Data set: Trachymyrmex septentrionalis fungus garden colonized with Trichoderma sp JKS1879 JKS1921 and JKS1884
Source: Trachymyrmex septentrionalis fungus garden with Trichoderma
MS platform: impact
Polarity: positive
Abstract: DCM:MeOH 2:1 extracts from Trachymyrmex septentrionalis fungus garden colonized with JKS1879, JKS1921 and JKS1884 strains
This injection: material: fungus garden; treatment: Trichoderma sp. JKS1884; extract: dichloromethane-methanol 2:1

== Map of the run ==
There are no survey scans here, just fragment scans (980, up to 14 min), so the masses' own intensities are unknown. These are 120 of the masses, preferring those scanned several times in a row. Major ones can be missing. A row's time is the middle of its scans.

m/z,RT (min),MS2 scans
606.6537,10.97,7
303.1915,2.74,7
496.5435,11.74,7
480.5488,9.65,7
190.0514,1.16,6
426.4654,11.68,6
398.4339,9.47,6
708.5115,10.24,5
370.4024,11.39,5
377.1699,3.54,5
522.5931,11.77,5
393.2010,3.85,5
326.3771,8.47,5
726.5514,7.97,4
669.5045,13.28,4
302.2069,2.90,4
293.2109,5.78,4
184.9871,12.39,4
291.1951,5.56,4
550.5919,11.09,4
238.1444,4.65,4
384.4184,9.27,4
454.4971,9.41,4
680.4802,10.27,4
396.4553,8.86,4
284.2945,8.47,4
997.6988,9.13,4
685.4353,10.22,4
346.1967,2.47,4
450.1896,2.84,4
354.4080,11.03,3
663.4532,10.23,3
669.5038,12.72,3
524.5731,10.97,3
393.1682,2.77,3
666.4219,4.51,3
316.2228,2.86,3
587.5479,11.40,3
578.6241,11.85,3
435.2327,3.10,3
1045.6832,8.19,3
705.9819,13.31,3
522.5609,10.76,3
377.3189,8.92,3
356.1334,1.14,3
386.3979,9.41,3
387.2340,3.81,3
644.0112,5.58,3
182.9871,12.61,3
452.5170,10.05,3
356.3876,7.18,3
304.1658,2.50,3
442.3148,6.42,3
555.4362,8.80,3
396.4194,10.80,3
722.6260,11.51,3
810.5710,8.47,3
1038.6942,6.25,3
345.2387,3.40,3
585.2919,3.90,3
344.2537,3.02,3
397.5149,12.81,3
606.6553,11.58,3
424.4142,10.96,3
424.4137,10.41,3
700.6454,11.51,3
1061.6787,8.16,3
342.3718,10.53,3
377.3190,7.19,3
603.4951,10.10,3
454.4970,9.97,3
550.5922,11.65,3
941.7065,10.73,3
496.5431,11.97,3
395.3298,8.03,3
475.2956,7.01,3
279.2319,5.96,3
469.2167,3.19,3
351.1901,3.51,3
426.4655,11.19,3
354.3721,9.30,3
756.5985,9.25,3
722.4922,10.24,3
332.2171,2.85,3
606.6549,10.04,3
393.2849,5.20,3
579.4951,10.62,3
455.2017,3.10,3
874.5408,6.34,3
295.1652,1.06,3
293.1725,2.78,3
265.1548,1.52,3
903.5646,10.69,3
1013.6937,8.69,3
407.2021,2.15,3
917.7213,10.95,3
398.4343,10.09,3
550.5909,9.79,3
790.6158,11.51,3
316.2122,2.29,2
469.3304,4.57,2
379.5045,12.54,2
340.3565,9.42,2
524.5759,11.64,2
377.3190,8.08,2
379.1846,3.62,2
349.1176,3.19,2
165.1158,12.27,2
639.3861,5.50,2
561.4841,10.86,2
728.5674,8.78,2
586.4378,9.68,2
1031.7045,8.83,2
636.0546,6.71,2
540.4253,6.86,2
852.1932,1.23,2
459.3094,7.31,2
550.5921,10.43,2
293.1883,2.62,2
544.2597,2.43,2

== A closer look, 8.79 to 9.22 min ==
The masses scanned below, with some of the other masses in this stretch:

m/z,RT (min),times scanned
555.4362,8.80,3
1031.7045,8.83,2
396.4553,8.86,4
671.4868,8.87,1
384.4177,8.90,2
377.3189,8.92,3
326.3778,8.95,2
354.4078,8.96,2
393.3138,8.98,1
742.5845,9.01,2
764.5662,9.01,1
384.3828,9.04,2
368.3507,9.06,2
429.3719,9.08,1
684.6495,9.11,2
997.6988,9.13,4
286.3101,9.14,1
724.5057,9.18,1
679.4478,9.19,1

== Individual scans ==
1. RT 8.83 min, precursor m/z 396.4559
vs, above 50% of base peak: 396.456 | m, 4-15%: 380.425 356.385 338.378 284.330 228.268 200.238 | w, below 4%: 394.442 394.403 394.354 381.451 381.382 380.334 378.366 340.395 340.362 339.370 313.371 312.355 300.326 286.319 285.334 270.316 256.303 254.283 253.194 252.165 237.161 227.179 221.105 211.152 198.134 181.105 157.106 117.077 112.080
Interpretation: Ion formula probably C27H58N+.

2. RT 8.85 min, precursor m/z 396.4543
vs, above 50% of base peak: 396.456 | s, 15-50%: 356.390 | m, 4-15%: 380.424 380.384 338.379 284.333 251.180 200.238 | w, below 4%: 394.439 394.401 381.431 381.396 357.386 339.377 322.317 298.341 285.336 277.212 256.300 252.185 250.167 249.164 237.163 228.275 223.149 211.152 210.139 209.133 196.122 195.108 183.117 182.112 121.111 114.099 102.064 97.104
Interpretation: Ion formula probably C27H58N+. This scan alone may not settle the call.

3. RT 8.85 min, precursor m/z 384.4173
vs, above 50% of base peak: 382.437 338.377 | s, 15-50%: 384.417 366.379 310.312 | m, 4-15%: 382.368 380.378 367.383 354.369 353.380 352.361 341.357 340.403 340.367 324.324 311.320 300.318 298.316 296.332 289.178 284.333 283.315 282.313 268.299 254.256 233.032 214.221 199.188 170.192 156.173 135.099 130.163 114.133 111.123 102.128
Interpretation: Mass differences fit C2H6O to 338.377. By mass alone: 170.192 C11H24N+, 102.128 C6H16N+.

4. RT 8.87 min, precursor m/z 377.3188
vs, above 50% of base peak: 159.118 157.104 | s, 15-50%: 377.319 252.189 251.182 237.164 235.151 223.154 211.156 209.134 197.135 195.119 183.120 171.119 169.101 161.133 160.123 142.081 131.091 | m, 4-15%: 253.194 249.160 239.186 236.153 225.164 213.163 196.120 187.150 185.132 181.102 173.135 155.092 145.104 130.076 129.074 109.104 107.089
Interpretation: Ion formula probably C28H41+. This scan alone may not settle the call.

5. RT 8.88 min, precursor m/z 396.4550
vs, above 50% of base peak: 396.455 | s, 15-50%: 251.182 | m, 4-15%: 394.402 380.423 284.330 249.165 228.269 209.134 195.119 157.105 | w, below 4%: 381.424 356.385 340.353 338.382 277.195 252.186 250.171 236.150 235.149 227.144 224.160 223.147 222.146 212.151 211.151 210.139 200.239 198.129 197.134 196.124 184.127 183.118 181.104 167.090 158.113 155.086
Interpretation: By mass alone: 155.086 C12H11+.

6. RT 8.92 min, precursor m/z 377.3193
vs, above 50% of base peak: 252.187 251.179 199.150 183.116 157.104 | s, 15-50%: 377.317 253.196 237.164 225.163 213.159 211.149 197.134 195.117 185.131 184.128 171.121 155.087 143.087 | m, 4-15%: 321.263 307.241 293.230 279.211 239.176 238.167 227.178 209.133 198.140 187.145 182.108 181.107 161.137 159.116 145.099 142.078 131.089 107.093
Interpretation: Ion formula probably C28H41+. (p = 0.73).
Peak assignments:
142.078 C11H10+•
143.087 C11H11+
155.087 C12H11+
159.116 C12H15+
183.116 C14H15+
195.117 C15H15+
197.134 C15H17+
199.150 C15H19+
209.133 C16H17+
211.149 C16H19+
225.163 C17H21+
237.164 C18H21+
251.179 C19H23+
252.187 C19H24+•
253.196 C19H25+
279.211 C21H27+ (loss of C7H14)
293.230 C22H29+ (loss of C6H12)
307.241 C23H31+ (loss of C5H10)
Chance of each structure:
CC(C)C(C)C=CC(C)C1CC=C2C3=C(CCC21C)C1(C)CCC(O)CC1=CC3 as [M+H-H2O]+ (0.08)
CC(C)C(C)C=CC(C)C1CCC2C3=CC=C4C=CCCC4(C)C3=CCC21C as [M+H]+ (0.07)
none of these (0.85)

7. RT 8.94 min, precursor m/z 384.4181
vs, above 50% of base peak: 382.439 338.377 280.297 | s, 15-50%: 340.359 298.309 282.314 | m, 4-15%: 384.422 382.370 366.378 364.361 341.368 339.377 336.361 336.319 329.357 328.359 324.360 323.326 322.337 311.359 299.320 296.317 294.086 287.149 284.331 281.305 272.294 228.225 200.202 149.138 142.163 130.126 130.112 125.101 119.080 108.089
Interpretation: Mass differences fit C2H6O to 338.377, C4H8 to 328.359.

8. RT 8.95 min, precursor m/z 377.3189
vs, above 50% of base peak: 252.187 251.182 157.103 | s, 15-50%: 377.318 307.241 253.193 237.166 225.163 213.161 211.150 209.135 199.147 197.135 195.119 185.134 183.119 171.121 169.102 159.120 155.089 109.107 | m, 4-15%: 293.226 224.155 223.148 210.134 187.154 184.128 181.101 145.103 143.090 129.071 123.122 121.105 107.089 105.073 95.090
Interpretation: Ion formula probably C28H41+. (p = 0.73).
Peak assignments:
129.071 C10H9+
157.103 C12H13+
169.102 C13H13+
181.101 C14H13+
183.119 C14H15+
185.134 C14H17+
195.119 C15H15+
197.135 C15H17+
209.135 C16H17+
211.150 C16H19+
223.148 C17H19+
225.163 C17H21+
237.166 C18H21+
251.182 C19H23+
252.187 C19H24+•
293.226 C22H29+ (loss of C6H12)
Chance of each structure:
CC(C)C(C)C=CC(C)C1CC=C2C3=C(CCC21C)C1(C)CCC(O)CC1=CC3 as [M+H-H2O]+ (0.08)
CC(C)C(C)C=CC(C)C1CCC2C3=CC=C4C=CCCC4(C)C3=CCC21C as [M+H]+ (0.07)
none of these (0.85)

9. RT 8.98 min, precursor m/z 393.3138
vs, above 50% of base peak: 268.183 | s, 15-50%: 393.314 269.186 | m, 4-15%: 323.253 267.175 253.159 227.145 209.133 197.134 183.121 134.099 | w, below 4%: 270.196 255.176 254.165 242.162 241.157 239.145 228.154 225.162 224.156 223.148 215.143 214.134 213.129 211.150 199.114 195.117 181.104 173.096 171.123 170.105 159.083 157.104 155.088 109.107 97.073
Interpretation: Ion formula probably C28H41O+. This scan alone may not settle the call. (p = 0.83).
Peak assignments:
197.134 C15H17+
209.133 C16H17+
227.145 C16H19O+
253.159 C18H21O+
267.175 C19H23O+
268.183 C19H24O+•
393.314 C28H41O+ precursor
Chance of each structure:
Ergosta-4,6,8(14),22-tetraen-3-one, CC(C)C(C)C=CC(C)C1CCC2=C3C=CC4=CC(=O)CCC4(C)C3CCC21C as [M+H]+ (0.18)
Ergosterol peroxide, CC(C)C(C)C=CC(C)C1CCC2C1(C)CCC1C23C=CC2(CC(O)CCC12C)OO3 as [M+H-2H2O]+ (0.15)
none of these (0.67)

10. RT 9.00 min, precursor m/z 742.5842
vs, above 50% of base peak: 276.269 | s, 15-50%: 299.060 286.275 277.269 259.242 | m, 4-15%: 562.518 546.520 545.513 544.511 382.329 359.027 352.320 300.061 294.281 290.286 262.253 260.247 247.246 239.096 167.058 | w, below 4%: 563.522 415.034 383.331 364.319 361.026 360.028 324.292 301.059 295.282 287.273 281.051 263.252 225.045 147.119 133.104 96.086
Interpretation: Lipid HexCer 36:2;O3 (C42H79NO9, [M+H]+); chains and positions are not fixed. (p = 0.95).
Peak assignments:
259.242 C19H31+
262.253 C18H32N+
276.269 C19H34N+
286.275 C17H36NO2+
290.286 C20H36N+
294.281 C19H36NO+
544.511 C36H66NO2+

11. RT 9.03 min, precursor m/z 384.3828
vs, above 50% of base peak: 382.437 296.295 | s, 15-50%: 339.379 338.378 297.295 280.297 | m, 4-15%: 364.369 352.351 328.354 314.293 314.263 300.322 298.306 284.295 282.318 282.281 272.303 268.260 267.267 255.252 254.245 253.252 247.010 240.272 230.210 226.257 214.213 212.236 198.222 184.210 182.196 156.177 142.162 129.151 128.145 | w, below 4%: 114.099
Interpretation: Ion formula C24H50NO2+; adduct and structure open. This scan alone may not settle the call. (p = 0.93).
Peak assignments:
128.145 C8H18N+
198.222 C13H28N+
240.272 C16H34N+
282.281 C18H36NO+
282.318 C19H40N+
284.295 C18H38NO+
296.295 C19H38NO+ (loss of C5H12O)
338.378 C23H48N+ (loss of CH2O2)
Chance of each structure for C24H49NO2 [M+H]+:
2-(11-methyldodecylamino)undecanoic acid, CCCCCCCCCC(NCCCCCCCCCCC(C)C)C(=O)O (0.04)
2-(dodecylamino)dodecanoic acid, CCCCCCCCCCCCNC(CCCCCCCCCC)C(=O)O (0.04)
2-(octadecylamino)hexanoic acid, CCCCCCCCCCCCCCCCCCNC(CCCC)C(=O)O (0.03)
none of these (0.89)

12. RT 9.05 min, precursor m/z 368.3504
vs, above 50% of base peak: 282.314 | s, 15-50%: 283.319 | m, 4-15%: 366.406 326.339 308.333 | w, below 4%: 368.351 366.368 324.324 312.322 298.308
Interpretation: Ion formula probably C23H46NO2+. This scan alone may not settle the call.

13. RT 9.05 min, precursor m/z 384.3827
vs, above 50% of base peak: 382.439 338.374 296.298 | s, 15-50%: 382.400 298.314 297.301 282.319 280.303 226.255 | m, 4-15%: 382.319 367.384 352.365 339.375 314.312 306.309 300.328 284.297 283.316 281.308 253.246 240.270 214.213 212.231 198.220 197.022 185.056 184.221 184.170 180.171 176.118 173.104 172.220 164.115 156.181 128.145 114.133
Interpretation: Ion formula C24H50NO2+; adduct and structure open.

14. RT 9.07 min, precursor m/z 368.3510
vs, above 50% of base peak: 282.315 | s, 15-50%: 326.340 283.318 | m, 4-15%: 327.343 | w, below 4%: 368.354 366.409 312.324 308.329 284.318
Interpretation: Ion formula probably C23H46NO2+. This scan alone may not settle the call. (p = 0.90).
Peak assignments:
282.315 C19H40N+ (loss of C4H6O2)
368.354 C23H46NO2+ precursor

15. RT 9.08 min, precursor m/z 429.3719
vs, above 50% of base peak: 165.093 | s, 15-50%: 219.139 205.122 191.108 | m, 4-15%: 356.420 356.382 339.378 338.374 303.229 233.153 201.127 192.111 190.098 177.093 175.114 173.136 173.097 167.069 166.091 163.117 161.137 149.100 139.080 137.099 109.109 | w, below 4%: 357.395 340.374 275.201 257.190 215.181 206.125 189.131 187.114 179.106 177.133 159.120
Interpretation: Ion formula C29H49O2+; adduct and structure open. (p = 0.99).
Peak assignments:
165.093 C10H13O2+
173.097 C12H13O+
177.093 C11H13O2+
191.108 C12H15O2+
205.122 C13H17O2+
219.139 C14H19O2+
233.153 C15H21O2+

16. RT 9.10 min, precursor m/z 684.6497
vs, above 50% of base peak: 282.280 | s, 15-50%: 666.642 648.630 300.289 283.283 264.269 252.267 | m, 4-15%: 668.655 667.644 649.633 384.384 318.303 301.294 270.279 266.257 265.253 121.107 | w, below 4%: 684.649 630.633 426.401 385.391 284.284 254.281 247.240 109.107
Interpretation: Tentatively the lipid Cer 42:0;O4 (C42H85NO5, [M+H]+). (p = 0.53).
Peak assignments:
264.269 C18H34N+
265.253 C18H33O+
270.279 C17H36NO+
282.280 C18H36NO+
300.289 C18H38NO2+
318.303 C18H40NO3+
384.384 C24H50NO2+
648.630 C42H82NO3+ (loss of 2 H2O)
666.642 C42H84NO4+ (loss of H2O)
684.649 C42H86NO5+ precursor

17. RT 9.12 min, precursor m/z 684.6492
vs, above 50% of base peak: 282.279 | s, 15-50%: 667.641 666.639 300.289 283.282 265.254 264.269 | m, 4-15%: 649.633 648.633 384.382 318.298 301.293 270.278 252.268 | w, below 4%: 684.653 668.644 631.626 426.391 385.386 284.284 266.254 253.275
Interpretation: Tentatively the lipid Cer 42:0;O4 (C42H85NO5, [M+H]+). (p = 0.53).
Peak assignments:
264.269 C18H34N+
265.254 C18H33O+
282.279 C18H36NO+
300.289 C18H38NO2+
648.633 C42H82NO3+ (loss of 2 H2O)
666.639 C42H84NO4+ (loss of H2O)
684.653 C42H86NO5+ precursor

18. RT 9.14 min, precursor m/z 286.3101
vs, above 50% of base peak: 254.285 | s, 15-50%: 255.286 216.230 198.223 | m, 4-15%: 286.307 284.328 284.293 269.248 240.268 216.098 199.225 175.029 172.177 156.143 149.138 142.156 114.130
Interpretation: Likely formula C18H39NO ([M+H]+, ion C18H40NO+). This scan alone may not settle the call. (p = 0.91).
Peak assignments:
198.223 C13H28N+ (loss of C5H12O)
254.285 C17H36N+ (loss of CH4O)

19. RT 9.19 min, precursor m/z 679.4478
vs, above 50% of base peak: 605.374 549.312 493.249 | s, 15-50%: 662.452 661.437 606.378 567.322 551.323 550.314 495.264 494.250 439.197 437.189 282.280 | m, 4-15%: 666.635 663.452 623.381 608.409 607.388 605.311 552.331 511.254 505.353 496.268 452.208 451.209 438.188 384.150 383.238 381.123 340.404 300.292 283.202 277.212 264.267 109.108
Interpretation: Formula candidates: C44H59N2O4+, score 0.11.

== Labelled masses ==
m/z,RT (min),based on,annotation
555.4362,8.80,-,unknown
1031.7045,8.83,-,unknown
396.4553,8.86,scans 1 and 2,tentatively C27H58N+
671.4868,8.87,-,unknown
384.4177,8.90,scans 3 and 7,unknown
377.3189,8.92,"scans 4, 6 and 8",tentatively C28H41+
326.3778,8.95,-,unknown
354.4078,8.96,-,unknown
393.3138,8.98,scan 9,tentatively C28H41O+
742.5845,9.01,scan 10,"HexCer 36:2;O3, C42H79NO9 [M+H]+"
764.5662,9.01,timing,probably [M+Na]+ of the molecule that gives 742.5845 (HexCer 36:2;O3)
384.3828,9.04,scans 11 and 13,probably C24H50NO2+
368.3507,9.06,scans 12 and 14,tentatively C23H46NO2+
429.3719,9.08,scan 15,C29H49O2+
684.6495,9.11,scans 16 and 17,"tentatively Cer 42:0;O4, C42H85NO5 [M+H]+"
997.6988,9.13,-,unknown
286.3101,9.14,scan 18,probably C18H39NO [M+H]+
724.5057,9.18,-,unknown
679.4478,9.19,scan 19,unknown

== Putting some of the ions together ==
- At 9.01 min, 2 masses probably come from one molecule, HexCer 36:2;O3 (C42H79NO9): 742.5845 [M+H]+ and 764.5662 [M+Na]+.